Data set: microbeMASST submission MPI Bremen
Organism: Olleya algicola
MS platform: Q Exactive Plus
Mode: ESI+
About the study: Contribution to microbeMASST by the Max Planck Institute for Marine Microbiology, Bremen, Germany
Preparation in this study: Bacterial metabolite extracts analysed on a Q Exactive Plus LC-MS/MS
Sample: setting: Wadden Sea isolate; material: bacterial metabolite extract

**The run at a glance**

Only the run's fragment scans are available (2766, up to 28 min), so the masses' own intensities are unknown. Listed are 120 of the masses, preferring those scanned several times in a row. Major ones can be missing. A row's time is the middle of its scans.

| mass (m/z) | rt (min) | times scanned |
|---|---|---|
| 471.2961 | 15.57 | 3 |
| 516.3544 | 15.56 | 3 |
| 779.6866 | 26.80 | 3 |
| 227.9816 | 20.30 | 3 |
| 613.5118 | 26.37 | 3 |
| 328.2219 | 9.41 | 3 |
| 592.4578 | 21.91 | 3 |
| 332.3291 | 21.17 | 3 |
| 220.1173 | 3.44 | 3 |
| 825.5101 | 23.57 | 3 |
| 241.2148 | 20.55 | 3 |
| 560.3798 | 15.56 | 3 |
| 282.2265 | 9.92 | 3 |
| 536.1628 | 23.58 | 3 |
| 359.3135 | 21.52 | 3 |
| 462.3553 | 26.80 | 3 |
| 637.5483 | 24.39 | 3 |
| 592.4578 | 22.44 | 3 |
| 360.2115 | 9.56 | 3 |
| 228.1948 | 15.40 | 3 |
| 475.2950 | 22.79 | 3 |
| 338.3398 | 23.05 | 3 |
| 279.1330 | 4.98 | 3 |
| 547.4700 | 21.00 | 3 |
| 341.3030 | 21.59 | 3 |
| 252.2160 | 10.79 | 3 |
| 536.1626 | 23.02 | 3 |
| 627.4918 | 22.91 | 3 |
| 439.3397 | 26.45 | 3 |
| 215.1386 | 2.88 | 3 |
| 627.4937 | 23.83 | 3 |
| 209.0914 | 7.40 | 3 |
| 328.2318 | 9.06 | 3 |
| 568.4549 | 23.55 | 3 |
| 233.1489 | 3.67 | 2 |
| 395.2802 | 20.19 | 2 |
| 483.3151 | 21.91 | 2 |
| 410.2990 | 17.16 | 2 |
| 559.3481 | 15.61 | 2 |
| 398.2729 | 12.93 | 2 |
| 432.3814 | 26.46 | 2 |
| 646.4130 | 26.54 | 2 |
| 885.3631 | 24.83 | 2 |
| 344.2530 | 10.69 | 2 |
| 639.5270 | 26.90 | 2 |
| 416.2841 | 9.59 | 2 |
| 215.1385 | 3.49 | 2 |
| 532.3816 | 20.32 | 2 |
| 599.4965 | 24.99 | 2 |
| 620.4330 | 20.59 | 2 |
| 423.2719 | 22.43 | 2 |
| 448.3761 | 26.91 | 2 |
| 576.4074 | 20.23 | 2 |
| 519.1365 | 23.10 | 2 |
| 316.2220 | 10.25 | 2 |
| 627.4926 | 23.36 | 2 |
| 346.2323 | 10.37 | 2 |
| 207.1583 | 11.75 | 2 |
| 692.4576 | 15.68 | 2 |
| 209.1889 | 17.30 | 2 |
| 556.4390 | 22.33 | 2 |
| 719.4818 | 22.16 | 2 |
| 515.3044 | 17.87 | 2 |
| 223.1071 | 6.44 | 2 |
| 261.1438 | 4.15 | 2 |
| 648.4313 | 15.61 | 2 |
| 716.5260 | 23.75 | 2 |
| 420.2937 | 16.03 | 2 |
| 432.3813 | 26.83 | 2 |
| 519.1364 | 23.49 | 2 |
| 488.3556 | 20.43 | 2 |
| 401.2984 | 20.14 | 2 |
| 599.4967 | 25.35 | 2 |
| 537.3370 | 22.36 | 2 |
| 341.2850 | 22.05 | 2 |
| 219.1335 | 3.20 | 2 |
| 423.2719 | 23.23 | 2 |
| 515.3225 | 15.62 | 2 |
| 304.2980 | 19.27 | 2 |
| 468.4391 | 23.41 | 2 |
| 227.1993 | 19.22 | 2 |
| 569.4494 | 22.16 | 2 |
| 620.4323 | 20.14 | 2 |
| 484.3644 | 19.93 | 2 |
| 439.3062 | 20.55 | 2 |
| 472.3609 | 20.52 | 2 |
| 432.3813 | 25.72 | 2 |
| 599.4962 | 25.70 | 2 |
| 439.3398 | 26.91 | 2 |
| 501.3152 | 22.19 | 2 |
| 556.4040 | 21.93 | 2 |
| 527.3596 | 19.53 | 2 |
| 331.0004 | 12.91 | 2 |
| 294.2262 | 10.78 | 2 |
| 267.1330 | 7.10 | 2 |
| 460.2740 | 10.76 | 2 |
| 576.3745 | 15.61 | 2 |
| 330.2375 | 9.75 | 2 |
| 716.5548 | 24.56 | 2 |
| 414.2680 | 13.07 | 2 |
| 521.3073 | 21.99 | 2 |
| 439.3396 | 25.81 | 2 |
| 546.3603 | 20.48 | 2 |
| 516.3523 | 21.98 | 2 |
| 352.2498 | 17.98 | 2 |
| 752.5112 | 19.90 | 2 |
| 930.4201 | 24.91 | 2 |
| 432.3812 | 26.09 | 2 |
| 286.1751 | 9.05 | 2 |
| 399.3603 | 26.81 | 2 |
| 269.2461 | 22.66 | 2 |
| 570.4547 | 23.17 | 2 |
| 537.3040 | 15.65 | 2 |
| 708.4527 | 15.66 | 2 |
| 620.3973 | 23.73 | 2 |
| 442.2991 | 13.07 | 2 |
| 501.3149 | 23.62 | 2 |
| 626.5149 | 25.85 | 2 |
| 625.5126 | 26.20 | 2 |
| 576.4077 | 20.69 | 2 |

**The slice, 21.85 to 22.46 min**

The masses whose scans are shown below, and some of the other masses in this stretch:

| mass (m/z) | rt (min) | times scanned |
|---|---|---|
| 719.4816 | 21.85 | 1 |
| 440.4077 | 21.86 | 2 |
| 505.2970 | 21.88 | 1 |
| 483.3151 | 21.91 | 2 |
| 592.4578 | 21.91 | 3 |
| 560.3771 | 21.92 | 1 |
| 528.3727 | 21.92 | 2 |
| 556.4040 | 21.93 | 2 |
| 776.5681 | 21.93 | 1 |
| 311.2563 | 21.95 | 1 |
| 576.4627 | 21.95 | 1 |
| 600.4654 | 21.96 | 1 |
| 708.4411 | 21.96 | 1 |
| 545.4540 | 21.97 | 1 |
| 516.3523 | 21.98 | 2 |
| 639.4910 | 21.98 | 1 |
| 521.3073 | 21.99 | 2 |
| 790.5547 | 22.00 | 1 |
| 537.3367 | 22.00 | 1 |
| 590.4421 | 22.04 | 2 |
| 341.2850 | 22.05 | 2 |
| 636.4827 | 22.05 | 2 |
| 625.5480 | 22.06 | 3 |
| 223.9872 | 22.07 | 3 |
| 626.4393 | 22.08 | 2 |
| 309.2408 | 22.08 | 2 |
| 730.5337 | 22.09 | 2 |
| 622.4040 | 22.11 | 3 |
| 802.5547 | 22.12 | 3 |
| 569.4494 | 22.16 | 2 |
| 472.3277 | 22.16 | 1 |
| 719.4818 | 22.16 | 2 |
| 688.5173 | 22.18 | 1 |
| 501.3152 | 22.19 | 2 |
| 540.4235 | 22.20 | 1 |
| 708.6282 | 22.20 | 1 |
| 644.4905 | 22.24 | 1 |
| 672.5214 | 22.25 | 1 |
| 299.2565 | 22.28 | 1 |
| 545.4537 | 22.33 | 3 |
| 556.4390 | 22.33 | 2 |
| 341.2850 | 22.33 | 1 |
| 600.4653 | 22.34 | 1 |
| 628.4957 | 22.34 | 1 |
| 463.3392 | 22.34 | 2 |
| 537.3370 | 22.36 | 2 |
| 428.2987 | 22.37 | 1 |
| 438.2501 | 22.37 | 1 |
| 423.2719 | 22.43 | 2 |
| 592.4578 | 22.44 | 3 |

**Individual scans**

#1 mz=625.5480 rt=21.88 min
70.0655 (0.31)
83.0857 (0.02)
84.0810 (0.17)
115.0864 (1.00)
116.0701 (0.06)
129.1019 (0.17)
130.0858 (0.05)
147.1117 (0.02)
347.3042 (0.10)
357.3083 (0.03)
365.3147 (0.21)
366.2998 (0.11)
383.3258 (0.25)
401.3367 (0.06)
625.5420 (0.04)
Ion C37H73N2O5+, likely [M+H]+ of C37H72N2O5; structure open. (p = 0.98). Likely class: Carboxylic acids and derivatives.
Structure candidates for C37H72N2O5 [M+H]+, most likely first:
  Ornithine-containing lipid, CC(C)CCCCCCCCCCCC(=O)OC(CCCCCCCCCCCC(C)C)CC(=O)NC(CCCN)C(=O)O: 0.15
  CCCCCCCCCCCCCCC(CC(=O)NC(CCCN)C(=O)O)OC(=O)CCCCCCCCCCCC(C)C (in silico): 0.06
  CCCCCCCCCCCCCCC(=O)OC(CCCCCCCCCCCCCC)CC(=O)NC(CCCN)C(=O)O (in silico): 0.03
  none of these: 0.76
Peak formulas, by exact mass:
  70.0655: C4H8N+
  84.0810: C5H10N+
  115.0864: C5H11N2O+
  116.0701: C5H10NO2+
  129.1019: C6H13N2O+
  130.0858: C6H12NO2+
  365.3147: C22H41N2O2+
  366.2998: C22H40NO3+
  383.3258: C22H43N2O3+
  401.3367: C22H45N2O4+

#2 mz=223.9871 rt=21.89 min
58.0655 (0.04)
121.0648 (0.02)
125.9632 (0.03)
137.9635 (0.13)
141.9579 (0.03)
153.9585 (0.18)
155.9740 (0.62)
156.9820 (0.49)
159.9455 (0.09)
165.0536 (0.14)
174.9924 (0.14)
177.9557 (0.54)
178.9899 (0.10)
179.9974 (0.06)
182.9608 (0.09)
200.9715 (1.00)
Likely inorganic or metal-containing ion. (p = 0.80)

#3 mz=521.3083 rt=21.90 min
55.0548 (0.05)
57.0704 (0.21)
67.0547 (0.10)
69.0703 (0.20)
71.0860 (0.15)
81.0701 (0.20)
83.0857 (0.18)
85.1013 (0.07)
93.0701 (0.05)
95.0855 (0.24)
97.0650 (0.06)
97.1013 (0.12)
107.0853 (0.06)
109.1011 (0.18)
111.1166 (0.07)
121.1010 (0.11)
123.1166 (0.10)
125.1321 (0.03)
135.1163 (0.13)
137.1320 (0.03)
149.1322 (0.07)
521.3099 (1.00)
Ion C24H50NaO8S+, likely [M+Na]+ of C24H50O8S; structure open. This ion alone may not settle the call. (p = 0.76).
Peak formulas, by exact mass:
  55.0548: C4H7+
  57.0704: C4H9+
  67.0547: C5H7+
  69.0703: C5H9+
  71.0860: C5H11+
  81.0701: C6H9+
  83.0857: C6H11+
  85.1013: C6H13+
  93.0701: C7H9+
  95.0855: C7H11+
  97.0650: C6H9O+
  97.1013: C7H13+
  107.0853: C8H11+
  109.1011: C8H13+
  111.1166: C8H15+
  121.1010: C9H13+
  123.1166: C9H15+
  125.1321: C9H17+
  135.1163: C10H15+
  137.1320: C10H17+
  149.1322: C11H17+
  521.3099: C24H50NaO8S+ precursor

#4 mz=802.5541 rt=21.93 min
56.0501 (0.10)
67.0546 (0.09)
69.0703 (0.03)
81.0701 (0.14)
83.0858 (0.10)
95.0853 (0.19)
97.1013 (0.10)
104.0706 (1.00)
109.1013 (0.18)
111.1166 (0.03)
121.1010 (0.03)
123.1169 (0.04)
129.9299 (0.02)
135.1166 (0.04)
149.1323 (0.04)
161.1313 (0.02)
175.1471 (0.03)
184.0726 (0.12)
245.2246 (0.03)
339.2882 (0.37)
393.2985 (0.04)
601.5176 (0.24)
A weak lead: PS 37:2, C43H80NO10P, [M+H]+. (p = 0.68).
Peak formulas, by exact mass:
  56.0501: C3H6N+
  67.0546: C5H7+
  81.0701: C6H9+
  83.0858: C6H11+
  95.0853: C7H11+
  97.1013: C7H13+
  104.0706: C4H10NO2+
  109.1013: C8H13+
  135.1166: C10H15+
  184.0726: C5H15NO4P+
  339.2882: C21H39O3+
  393.2985: C24H41O4+
  601.5176: C39H69O4+

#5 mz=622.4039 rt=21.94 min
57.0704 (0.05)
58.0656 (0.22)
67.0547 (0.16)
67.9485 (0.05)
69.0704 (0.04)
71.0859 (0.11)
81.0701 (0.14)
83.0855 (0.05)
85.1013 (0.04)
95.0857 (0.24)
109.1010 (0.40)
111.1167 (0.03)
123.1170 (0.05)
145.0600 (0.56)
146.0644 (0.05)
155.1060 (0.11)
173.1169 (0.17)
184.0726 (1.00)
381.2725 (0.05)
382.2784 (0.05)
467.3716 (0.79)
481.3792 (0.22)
The ion is C31H61NO9P+. (p = 0.98).
Peak formulas, by exact mass:
  57.0704: C4H9+
  58.0656: C3H8N+
  67.0547: C5H7+
  71.0859: C5H11+
  81.0701: C6H9+
  83.0855: C6H11+
  85.1013: C6H13+
  95.0857: C7H11+
  109.1010: C8H13+
  123.1170: C9H15+
  155.1060: C9H15O2+
  173.1169: C9H17O3+
  184.0726: C5H15NO4P+
  467.3716: C28H51O5+
  481.3792: C29H54O3P+

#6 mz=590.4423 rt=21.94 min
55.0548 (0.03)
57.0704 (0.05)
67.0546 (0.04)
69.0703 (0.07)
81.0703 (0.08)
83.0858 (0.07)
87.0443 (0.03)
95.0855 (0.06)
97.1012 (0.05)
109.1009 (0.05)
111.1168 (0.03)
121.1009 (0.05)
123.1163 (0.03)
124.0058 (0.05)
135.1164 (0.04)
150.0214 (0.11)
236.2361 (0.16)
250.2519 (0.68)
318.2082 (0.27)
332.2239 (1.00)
Tentatively CC(C)CCCCCCCCCC=CC(O)C(CS(=O)(=O)O)NC(=O)C(O)CCCCCCCCCCC(C)C or a related isomer (C32H63NO6S, [M+H]+). (p = 0.52).
Structure candidates, most likely first:
  CC(C)CCCCCCCCCC=CC(O)C(CS(=O)(=O)O)NC(=O)C(O)CCCCCCCCCCC(C)C as [M+H]+: 0.34
  CCCCCCCCCCCCC=CC(O)C(CS(=O)(=O)O)NC(=O)C(O)CCCCCCCCCCCCC as [M+H]+: 0.10
  RIF-1, CC(C)CCCCCCCCCCC(O)C(=O)NC(CS(=O)(=O)O)C(O)CC(O)CCCCCCCCCC(C)C as [M+H-H2O]+: 0.03
  none of these: 0.53
Peak formulas, by exact mass:
  57.0704: C4H9+
  69.0703: C5H9+
  81.0703: C6H9+
  83.0858: C6H11+
  95.0855: C7H11+
  97.1012: C7H13+
  109.1009: C8H13+
  121.1009: C9H13+
  124.0058: C2H6NO3S+
  135.1164: C10H15+
  150.0214: C4H8NO3S+
  236.2361: C16H30N+
  250.2519: C17H32N+
  318.2082: C16H32NO3S+
  332.2239: C17H34NO3S+

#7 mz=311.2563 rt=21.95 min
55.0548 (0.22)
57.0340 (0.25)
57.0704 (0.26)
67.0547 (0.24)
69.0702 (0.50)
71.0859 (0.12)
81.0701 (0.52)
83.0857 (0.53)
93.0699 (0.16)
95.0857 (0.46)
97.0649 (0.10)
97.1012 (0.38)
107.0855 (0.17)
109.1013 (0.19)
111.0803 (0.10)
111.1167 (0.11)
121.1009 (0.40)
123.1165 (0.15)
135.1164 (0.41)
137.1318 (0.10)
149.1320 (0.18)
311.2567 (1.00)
The ion is C19H35O3+. (p = 1.00). Likely class: Glycerolipids.
Peak formulas, by exact mass:
  55.0548: C4H7+
  57.0340: C3H5O+
  57.0704: C4H9+
  67.0547: C5H7+
  69.0702: C5H9+
  71.0859: C5H11+
  81.0701: C6H9+
  83.0857: C6H11+
  93.0699: C7H9+
  95.0857: C7H11+
  97.0649: C6H9O+
  97.1012: C7H13+
  107.0855: C8H11+
  109.1013: C8H13+
  111.0803: C7H11O+
  111.1167: C8H15+
  121.1009: C9H13+
  123.1165: C9H15+
  135.1164: C10H15+
  137.1318: C10H17+
  149.1320: C11H17+
  311.2567: C19H35O3+ precursor

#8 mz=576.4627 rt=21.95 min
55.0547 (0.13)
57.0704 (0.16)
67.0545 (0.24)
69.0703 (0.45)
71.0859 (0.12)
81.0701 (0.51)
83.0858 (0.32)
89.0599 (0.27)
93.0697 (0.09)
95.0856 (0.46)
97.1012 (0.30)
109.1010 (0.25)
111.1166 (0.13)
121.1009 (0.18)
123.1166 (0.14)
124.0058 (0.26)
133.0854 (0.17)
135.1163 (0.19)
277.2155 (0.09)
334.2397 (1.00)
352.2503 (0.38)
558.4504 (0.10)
Ion C32H66NO5S+, likely [M+H]+ of C32H65NO5S; structure open. (p = 0.92). Likely class: Fatty Acyls. A better scan would help confirm this.
Peak formulas, by exact mass:
  55.0547: C4H7+
  57.0704: C4H9+
  67.0545: C5H7+
  69.0703: C5H9+
  71.0859: C5H11+
  81.0701: C6H9+
  83.0858: C6H11+
  93.0697: C7H9+
  95.0856: C7H11+
  97.1012: C7H13+
  109.1010: C8H13+
  111.1166: C8H15+
  121.1009: C9H13+
  123.1166: C9H15+
  124.0058: C2H6NO3S+
  135.1163: C10H15+
  277.2155: C18H29O2+
  334.2397: C17H36NO3S+
  352.2503: C17H38NO4S+

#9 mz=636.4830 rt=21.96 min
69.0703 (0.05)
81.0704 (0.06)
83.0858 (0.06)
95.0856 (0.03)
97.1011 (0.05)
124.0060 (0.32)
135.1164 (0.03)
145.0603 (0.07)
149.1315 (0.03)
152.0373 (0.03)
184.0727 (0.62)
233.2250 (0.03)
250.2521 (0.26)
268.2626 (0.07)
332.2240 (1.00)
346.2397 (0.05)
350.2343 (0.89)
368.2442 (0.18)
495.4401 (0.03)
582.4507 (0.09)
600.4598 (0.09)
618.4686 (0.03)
Fragments with one fitting formula: 145.0603 C5H9N2O3+, 97.1011 C7H13+, 83.0858 C6H11+, 81.0704 C6H9+.

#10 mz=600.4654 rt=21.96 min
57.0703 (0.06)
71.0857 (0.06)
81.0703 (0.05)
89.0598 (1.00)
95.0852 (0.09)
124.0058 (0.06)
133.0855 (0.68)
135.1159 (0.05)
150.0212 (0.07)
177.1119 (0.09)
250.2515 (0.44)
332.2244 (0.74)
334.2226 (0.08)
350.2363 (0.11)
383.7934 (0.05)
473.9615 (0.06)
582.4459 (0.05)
Tentative composition C30H66NO10+. (p = 0.87).
Peak formulas, by exact mass:
  57.0703: C4H9+
  71.0857: C5H11+
  81.0703: C6H9+
  89.0598: C4H9O2+
  95.0852: C7H11+
  133.0855: C6H13O3+
  135.1159: C10H15+
  177.1119: C8H17O4+
  250.2515: C17H32N+

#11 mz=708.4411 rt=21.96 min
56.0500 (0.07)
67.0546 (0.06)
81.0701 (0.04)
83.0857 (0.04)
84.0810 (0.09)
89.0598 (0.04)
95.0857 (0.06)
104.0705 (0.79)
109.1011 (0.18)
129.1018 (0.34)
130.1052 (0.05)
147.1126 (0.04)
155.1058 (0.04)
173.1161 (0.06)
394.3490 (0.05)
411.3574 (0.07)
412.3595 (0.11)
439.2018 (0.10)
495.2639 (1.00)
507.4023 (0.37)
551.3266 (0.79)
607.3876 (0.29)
Fragments with one fitting formula: 109.1011 C8H13+, 104.0705 C4H10NO2+, 95.0857 C7H11+, 84.0810 C5H10N+, 67.0546 C5H7+, 56.0500 C3H6N+.

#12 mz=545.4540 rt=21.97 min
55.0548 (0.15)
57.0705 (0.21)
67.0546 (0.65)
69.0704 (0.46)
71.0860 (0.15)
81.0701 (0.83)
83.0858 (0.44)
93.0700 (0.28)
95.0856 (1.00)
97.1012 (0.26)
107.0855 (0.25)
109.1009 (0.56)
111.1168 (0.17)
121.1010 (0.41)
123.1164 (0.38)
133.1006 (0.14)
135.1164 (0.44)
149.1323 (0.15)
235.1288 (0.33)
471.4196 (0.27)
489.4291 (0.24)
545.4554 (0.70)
Tentative composition C35H61O4+. (p = 0.70).
Peak formulas, by exact mass:
  55.0548: C4H7+
  57.0705: C4H9+
  67.0546: C5H7+
  69.0704: C5H9+
  71.0860: C5H11+
  81.0701: C6H9+
  83.0858: C6H11+
  93.0700: C7H9+
  95.0856: C7H11+
  97.1012: C7H13+
  107.0855: C8H11+
  109.1009: C8H13+
  111.1168: C8H15+
  121.1010: C9H13+
  123.1164: C9H15+
  133.1006: C10H13+
  135.1164: C10H15+
  149.1323: C11H17+
  471.4196: C32H55O2+ loss of C3H6O2
  489.4291: C32H57O3+ loss of C3H4O
  545.4554: C35H61O4+ precursor

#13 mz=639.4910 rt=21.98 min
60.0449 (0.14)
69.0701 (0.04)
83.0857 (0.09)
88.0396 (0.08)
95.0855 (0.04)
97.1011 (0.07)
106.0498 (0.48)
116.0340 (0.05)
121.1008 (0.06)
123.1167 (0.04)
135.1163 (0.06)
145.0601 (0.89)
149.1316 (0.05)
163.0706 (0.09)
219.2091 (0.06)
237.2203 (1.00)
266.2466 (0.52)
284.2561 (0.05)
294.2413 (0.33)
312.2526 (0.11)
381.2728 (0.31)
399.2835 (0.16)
Ion C36H67N2O7+, likely [M+H]+ of C36H66N2O7; structure open. (p = 1.00). Likely class: Carboxylic acids and derivatives.
Peak formulas, by exact mass:
  60.0449: C2H6NO+
  69.0701: C5H9+
  83.0857: C6H11+
  88.0396: C3H6NO2+
  95.0855: C7H11+
  97.1011: C7H13+
  106.0498: C3H8NO3+
  116.0340: C4H6NO3+
  121.1008: C9H13+
  135.1163: C10H15+
  145.0601: C5H9N2O3+
  149.1316: C11H17+
  163.0706: C5H11N2O4+
  237.2203: C16H29O+
  266.2466: C17H32NO+
  294.2413: C18H32NO2+
  312.2526: C18H34NO3+
  381.2728: C21H37N2O4+
  399.2835: C21H39N2O5+

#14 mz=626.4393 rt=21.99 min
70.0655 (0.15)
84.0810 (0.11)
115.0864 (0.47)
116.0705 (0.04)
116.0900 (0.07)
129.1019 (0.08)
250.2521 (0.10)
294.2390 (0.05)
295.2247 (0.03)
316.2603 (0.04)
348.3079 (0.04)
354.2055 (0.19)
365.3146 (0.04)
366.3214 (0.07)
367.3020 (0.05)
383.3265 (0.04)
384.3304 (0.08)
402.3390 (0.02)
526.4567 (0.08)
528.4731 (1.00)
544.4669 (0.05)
Ion C33H65NNaO6S+, likely [M+Na]+ of C33H65NO6S; structure open. (p = 0.87). Likely class: Fatty Acyls.
Structure candidates for C33H65NO6S [M+Na]+, most likely first:
  CC(C)CCCCCCCCCC=CC(O)C(CS(=O)(=O)O)NC(=O)C(O)CCCCCCCCCCCC(C)C (in silico): 0.18
  CCCCCCCCCCCCC=CC(O)C(CS(=O)(=O)O)NC(=O)C(O)CCCCCCCCCCCCCC: 0.04
  none of these: 0.78
Peak formulas, by exact mass:
  70.0655: C4H8N+
  84.0810: C5H10N+
  116.0705: C5H10NO2+
  250.2521: C17H32N+
  294.2390: C16H33NNaO2+
  354.2055: C17H33NNaO3S+
  367.3020: C23H43OS+
  384.3304: C23H46NOS+
  528.4731: C33H63NNaO2+ loss of H2O4S
  544.4669: C33H63NNaO3+ loss of H2O3S

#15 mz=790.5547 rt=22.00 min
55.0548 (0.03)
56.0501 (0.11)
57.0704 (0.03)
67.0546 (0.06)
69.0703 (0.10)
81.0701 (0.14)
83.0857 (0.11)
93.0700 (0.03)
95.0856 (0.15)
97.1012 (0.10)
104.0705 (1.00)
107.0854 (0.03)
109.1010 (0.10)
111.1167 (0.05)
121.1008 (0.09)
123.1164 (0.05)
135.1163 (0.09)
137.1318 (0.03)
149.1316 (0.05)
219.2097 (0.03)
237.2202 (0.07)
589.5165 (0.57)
Likely the lipid PS 36:1 (C42H80NO10P, [M+H]+). (p = 0.85).
Peak formulas, by exact mass:
  56.0501: C3H6N+
  67.0546: C5H7+
  69.0703: C5H9+
  81.0701: C6H9+
  83.0857: C6H11+
  95.0856: C7H11+
  97.1012: C7H13+
  104.0705: C4H10NO2+
  109.1010: C8H13+
  111.1167: C8H15+
  121.1008: C9H13+
  123.1164: C9H15+
  135.1163: C10H15+
  149.1316: C11H17+
  237.2202: C16H29O+
  589.5165: C38H69O4+

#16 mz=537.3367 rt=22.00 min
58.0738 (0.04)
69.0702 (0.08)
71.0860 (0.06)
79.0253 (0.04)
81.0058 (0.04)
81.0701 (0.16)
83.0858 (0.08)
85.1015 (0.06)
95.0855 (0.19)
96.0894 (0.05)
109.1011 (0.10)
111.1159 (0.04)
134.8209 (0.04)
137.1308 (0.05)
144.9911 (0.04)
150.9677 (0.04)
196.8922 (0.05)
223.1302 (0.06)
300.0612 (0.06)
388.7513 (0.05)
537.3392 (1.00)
Tentative composition C28H50NaO8+. This ion alone may not settle the call. (p = 0.70).
Peak formulas, by exact mass:
  69.0702: C5H9+
  71.0860: C5H11+
  81.0701: C6H9+
  83.0858: C6H11+
  85.1015: C6H13+
  95.0855: C7H11+
  109.1011: C8H13+
  111.1159: C8H15+
  223.1302: C11H20NaO3+
  537.3392: C28H50NaO8+ precursor

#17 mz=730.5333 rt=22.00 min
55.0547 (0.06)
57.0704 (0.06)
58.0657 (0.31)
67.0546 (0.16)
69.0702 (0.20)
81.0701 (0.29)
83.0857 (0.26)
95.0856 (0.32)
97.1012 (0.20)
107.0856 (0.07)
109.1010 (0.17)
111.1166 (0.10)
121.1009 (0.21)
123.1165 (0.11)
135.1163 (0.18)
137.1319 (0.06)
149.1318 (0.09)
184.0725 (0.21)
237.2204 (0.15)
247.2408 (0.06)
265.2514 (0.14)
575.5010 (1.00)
Ion C40H77NO8P+, likely [M+H]+ of C40H76NO8P; structure open. (p = 0.99).
Structure candidates for C40H76NO8P [M+H]+, most likely first:
  PE-NMe(18:1(11Z)/16:1(9Z)), CCCCCCC=CCCCCCCCCCC(=O)OCC(COP(=O)(O)OCCNC)OC(=O)CCCCCCCC=CCCCCCC: 0.17
  PE-NMe(16:1(9Z)/18:1(9Z)), CCCCCCC=CCCCCCCCC(=O)OCC(COP(=O)(O)OCCNC)OC(=O)CCCCCCCC=CCCCCCCCC: 0.15
  none of these: 0.68
Peak formulas, by exact mass:
  55.0547: C4H7+
  57.0704: C4H9+
  58.0657: C3H8N+
  67.0546: C5H7+
  69.0702: C5H9+
  81.0701: C6H9+
  83.0857: C6H11+
  95.0856: C7H11+
  97.1012: C7H13+
  107.0856: C8H11+
  109.1010: C8H13+
  111.1166: C8H15+
  121.1009: C9H13+
  123.1165: C9H15+
  135.1163: C10H15+
  137.1319: C10H17+
  149.1318: C11H17+
  184.0725: C5H15NO4P+
  237.2204: C16H29O+
  247.2408: C18H31+
  265.2514: C18H33O+
  575.5010: C37H67O4+

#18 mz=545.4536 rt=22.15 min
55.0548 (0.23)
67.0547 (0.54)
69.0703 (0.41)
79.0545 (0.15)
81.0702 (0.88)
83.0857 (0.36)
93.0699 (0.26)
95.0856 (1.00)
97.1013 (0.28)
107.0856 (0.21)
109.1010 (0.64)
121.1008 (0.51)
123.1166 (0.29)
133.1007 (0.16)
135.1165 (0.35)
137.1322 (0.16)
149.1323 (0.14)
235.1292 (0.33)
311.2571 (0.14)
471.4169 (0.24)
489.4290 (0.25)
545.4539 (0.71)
Tentative composition C35H61O4+. (p = 0.70).
Peak formulas, by exact mass:
  55.0548: C4H7+
  67.0547: C5H7+
  69.0703: C5H9+
  79.0545: C6H7+
  81.0702: C6H9+
  83.0857: C6H11+
  93.0699: C7H9+
  95.0856: C7H11+
  97.1013: C7H13+
  107.0856: C8H11+
  109.1010: C8H13+
  121.1008: C9H13+
  123.1166: C9H15+
  133.1007: C10H13+
  135.1165: C10H15+
  137.1322: C10H17+
  149.1323: C11H17+
  311.2571: C19H35O3+
  471.4169: C32H55O2+ loss of C3H6O2
  489.4290: C32H57O3+ loss of C3H4O
  545.4539: C35H61O4+ precursor

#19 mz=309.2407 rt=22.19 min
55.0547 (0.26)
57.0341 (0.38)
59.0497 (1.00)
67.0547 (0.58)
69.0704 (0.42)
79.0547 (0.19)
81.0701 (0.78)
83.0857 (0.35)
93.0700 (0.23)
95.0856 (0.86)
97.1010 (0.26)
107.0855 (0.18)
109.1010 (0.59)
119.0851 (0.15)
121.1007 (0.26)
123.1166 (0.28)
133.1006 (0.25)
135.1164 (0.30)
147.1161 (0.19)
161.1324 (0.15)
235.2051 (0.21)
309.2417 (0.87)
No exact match. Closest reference: MG 18:1 ([M+H-H2O]+ 339.2894), shifted by -30.0470 (-C2H6). Ion formula C19H33O3+. The scaffold is a hypothesis.
Peak formulas, by exact mass:
  55.0547: C4H7+
  57.0341: C3H5O+
  67.0547: C5H7+
  69.0704: C5H9+
  79.0547: C6H7+
  81.0701: C6H9+
  83.0857: C6H11+
  93.0700: C7H9+
  95.0856: C7H11+
  97.1010: C7H13+
  107.0855: C8H11+
  109.1010: C8H13+
  119.0851: C9H11+
  121.1007: C9H13+
  123.1166: C9H15+
  133.1006: C10H13+
  135.1164: C10H15+
  147.1161: C11H15+
  235.2051: C16H27O+ loss of C3H6O2
  309.2417: C19H33O3+ precursor

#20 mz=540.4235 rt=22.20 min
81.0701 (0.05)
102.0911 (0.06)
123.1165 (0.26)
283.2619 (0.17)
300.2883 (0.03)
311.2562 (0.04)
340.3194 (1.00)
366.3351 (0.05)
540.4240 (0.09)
The ion is C31H58NO6+. (p = 0.99). Likely class: Fatty Acyls.
Peak formulas, by exact mass:
  81.0701: C6H9+
  102.0911: C5H12NO+
  123.1165: C9H15+
  283.2619: C18H35O2+
  340.3194: C21H42NO2+
  366.3351: C23H44NO2+
  540.4240: C31H58NO6+ precursor

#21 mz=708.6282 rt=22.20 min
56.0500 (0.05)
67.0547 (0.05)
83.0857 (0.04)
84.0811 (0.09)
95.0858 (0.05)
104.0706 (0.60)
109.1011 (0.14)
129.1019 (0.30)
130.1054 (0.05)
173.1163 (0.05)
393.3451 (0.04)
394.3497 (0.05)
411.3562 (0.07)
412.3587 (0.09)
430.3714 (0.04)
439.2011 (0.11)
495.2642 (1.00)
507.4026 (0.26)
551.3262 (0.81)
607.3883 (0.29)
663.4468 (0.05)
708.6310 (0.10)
Fragments with one fitting formula: 109.1011 C8H13+, 104.0706 C4H10NO2+, 84.0811 C5H10N+, 56.0500 C3H6N+.

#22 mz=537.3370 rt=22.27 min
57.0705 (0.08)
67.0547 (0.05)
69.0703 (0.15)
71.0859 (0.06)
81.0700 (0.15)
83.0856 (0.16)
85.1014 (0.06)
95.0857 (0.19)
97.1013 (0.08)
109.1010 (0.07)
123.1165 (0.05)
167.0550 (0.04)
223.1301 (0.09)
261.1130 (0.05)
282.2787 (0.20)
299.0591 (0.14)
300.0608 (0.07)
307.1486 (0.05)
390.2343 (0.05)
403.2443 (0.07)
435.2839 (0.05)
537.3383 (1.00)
Fragments with one fitting formula: 123.1165 C9H15+, 109.1010 C8H13+, 97.1013 C7H13+, 95.0857 C7H11+, 85.1014 C6H13+, 83.0856 C6H11+, 81.0700 C6H9+, 71.0859 C5H11+, 69.0703 C5H9+, 67.0547 C5H7+, 57.0705 C4H9+.

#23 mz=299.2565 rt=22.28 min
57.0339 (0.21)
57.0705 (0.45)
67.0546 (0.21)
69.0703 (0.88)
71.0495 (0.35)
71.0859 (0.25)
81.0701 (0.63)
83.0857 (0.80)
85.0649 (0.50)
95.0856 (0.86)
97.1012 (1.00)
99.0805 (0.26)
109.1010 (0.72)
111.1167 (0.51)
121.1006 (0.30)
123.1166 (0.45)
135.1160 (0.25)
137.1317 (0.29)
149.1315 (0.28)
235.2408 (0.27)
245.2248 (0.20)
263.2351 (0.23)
The ion is C18H35O3+. (p = 1.00).
Peak formulas, by exact mass:
  57.0339: C3H5O+
  57.0705: C4H9+
  67.0546: C5H7+
  69.0703: C5H9+
  71.0495: C4H7O+
  71.0859: C5H11+
  81.0701: C6H9+
  83.0857: C6H11+
  85.0649: C5H9O+
  95.0856: C7H11+
  97.1012: C7H13+
  99.0805: C6H11O+
  109.1010: C8H13+
  111.1167: C8H15+
  121.1006: C9H13+
  123.1166: C9H15+
  135.1160: C10H15+
  137.1317: C10H17+
  149.1315: C11H17+
  235.2408: C17H31+ loss of CH2O2 + H2O
  245.2248: C18H29+ loss of 3 H2O

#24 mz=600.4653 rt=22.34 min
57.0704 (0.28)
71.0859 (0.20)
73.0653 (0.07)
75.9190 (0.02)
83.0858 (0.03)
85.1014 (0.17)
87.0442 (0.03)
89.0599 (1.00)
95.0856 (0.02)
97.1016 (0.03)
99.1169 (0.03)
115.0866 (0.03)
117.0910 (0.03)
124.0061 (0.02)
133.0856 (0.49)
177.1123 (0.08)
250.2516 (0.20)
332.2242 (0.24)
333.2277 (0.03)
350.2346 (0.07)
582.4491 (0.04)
The ion is C30H66NO10+. (p = 1.00). Likely class: Organooxygen compounds.
Peak formulas, by exact mass:
  57.0704: C4H9+
  71.0859: C5H11+
  73.0653: C4H9O+
  85.1014: C6H13+
  89.0599: C4H9O2+
  133.0856: C6H13O3+
  177.1123: C8H17O4+
  250.2516: C17H32N+

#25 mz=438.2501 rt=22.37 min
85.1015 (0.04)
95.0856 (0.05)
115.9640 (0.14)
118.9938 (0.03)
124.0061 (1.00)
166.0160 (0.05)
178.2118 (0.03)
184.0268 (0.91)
Ion C20H40NO7S+, likely [M+H]+ of C20H39NO7S; structure open. (p = 0.95).
Peak formulas, by exact mass:
  85.1015: C6H13+
  95.0856: C7H11+
  124.0061: C2H6NO3S+
  166.0160: C4H8NO4S+
  184.0268: C4H10NO5S+

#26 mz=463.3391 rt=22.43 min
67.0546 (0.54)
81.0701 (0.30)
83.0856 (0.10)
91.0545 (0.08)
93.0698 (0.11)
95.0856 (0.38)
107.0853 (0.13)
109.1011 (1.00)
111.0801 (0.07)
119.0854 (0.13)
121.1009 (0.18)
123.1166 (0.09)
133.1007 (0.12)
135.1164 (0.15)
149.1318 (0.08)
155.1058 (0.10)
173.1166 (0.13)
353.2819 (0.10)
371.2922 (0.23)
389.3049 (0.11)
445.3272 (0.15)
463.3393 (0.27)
The ion is C28H47O5+. (p = 0.93).
Peak formulas, by exact mass:
  67.0546: C5H7+
  81.0701: C6H9+
  83.0856: C6H11+
  91.0545: C7H7+
  93.0698: C7H9+
  95.0856: C7H11+
  107.0853: C8H11+
  109.1011: C8H13+
  111.0801: C7H11O+
  119.0854: C9H11+
  121.1009: C9H13+
  123.1166: C9H15+
  133.1007: C10H13+
  135.1164: C10H15+
  149.1318: C11H17+
  155.1058: C9H15O2+
  173.1166: C9H17O3+
  353.2819: C25H37O+
  371.2922: C25H39O2+ loss of C3H8O3
  389.3049: C25H41O3+ loss of C3H6O2
  463.3393: C28H47O5+ precursor

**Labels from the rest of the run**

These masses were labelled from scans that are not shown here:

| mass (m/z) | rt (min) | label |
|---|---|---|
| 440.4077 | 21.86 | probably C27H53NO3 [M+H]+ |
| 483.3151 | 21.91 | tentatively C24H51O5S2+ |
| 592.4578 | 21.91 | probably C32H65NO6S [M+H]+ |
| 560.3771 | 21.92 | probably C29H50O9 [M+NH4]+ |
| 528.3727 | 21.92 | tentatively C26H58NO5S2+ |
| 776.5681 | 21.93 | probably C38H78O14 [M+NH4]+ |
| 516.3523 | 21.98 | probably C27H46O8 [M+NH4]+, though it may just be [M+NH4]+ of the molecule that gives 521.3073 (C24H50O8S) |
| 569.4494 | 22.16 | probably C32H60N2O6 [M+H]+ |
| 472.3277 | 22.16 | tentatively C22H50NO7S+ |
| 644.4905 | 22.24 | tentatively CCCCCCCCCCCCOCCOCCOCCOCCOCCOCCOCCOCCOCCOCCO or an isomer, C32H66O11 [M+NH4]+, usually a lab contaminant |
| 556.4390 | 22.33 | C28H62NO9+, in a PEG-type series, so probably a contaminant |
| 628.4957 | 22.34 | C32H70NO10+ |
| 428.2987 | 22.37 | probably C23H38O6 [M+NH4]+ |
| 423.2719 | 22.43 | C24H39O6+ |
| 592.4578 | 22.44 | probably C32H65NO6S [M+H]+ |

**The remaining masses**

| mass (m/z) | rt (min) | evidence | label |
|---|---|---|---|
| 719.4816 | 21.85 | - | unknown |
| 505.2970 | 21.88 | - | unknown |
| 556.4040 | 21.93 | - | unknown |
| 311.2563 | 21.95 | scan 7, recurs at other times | C19H35O3+ (perhaps background, or a peak's tail) |
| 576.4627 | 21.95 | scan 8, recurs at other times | probably C32H65NO5S [M+H]+ (perhaps background, or a peak's tail) |
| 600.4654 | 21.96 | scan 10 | tentatively C30H66NO10+, in a PEG-type series, so probably a contaminant |
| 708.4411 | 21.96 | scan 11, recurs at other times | unknown (perhaps background, or a peak's tail) |
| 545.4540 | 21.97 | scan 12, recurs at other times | tentatively C35H61O4+ (perhaps background, or a peak's tail) |
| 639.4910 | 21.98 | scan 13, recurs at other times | probably C36H66N2O7 [M+H]+ (perhaps background, or a peak's tail) |
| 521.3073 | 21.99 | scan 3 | probably C24H50O8S [M+Na]+ |
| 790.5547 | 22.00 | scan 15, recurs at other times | likely PS 36:1, C42H80NO10P [M+H]+ (perhaps background, or a peak's tail) |
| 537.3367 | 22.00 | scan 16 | tentatively C28H50NaO8+ |
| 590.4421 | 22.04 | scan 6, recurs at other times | tentatively CC(C)CCCCCCCCCC=CC(O)C(CS(=O)(=O)O)NC(=O)C(O)CCCCCCCCCCC(C)C or an isomer, C32H63NO6S [M+H]+ (perhaps background, or a peak's tail) |
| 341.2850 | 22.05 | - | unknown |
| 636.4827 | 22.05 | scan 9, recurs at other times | unknown (perhaps background, or a peak's tail) |
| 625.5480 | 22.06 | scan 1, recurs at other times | probably C37H72N2O5 [M+H]+ (perhaps background, or a peak's tail) |
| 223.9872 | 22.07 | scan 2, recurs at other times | probably an inorganic or metal-containing ion (perhaps background, or a peak's tail) |
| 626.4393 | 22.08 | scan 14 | probably C33H65NO6S [M+Na]+ |
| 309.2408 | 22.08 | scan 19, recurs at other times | C19H33O3+ (perhaps background, or a peak's tail) |
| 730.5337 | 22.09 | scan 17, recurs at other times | probably C40H76NO8P [M+H]+ (perhaps background, or a peak's tail) |
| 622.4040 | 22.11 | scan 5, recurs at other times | C31H61NO9P+ (perhaps background, or a peak's tail) |
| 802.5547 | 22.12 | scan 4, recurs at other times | tentatively PS 37:2, C43H80NO10P [M+H]+ (perhaps background, or a peak's tail) |
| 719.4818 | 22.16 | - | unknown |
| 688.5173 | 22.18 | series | likely an ethoxylated polymer, in a series with steps of C2H4O |
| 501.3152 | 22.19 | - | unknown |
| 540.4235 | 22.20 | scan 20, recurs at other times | C31H58NO6+ (perhaps background, or a peak's tail) |
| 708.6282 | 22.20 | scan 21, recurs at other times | unknown (perhaps background, or a peak's tail) |
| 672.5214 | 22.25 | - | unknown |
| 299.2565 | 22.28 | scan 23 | C18H35O3+ |
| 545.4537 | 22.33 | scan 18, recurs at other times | tentatively C35H61O4+ (perhaps background, or a peak's tail) |
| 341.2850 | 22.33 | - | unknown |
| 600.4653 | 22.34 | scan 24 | C30H66NO10+, in a PEG-type series, so probably a contaminant |
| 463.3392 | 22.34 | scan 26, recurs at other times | C28H47O5+ (perhaps background, or a peak's tail) |
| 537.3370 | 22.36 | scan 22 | unknown |
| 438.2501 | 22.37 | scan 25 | probably C20H39NO7S [M+H]+ |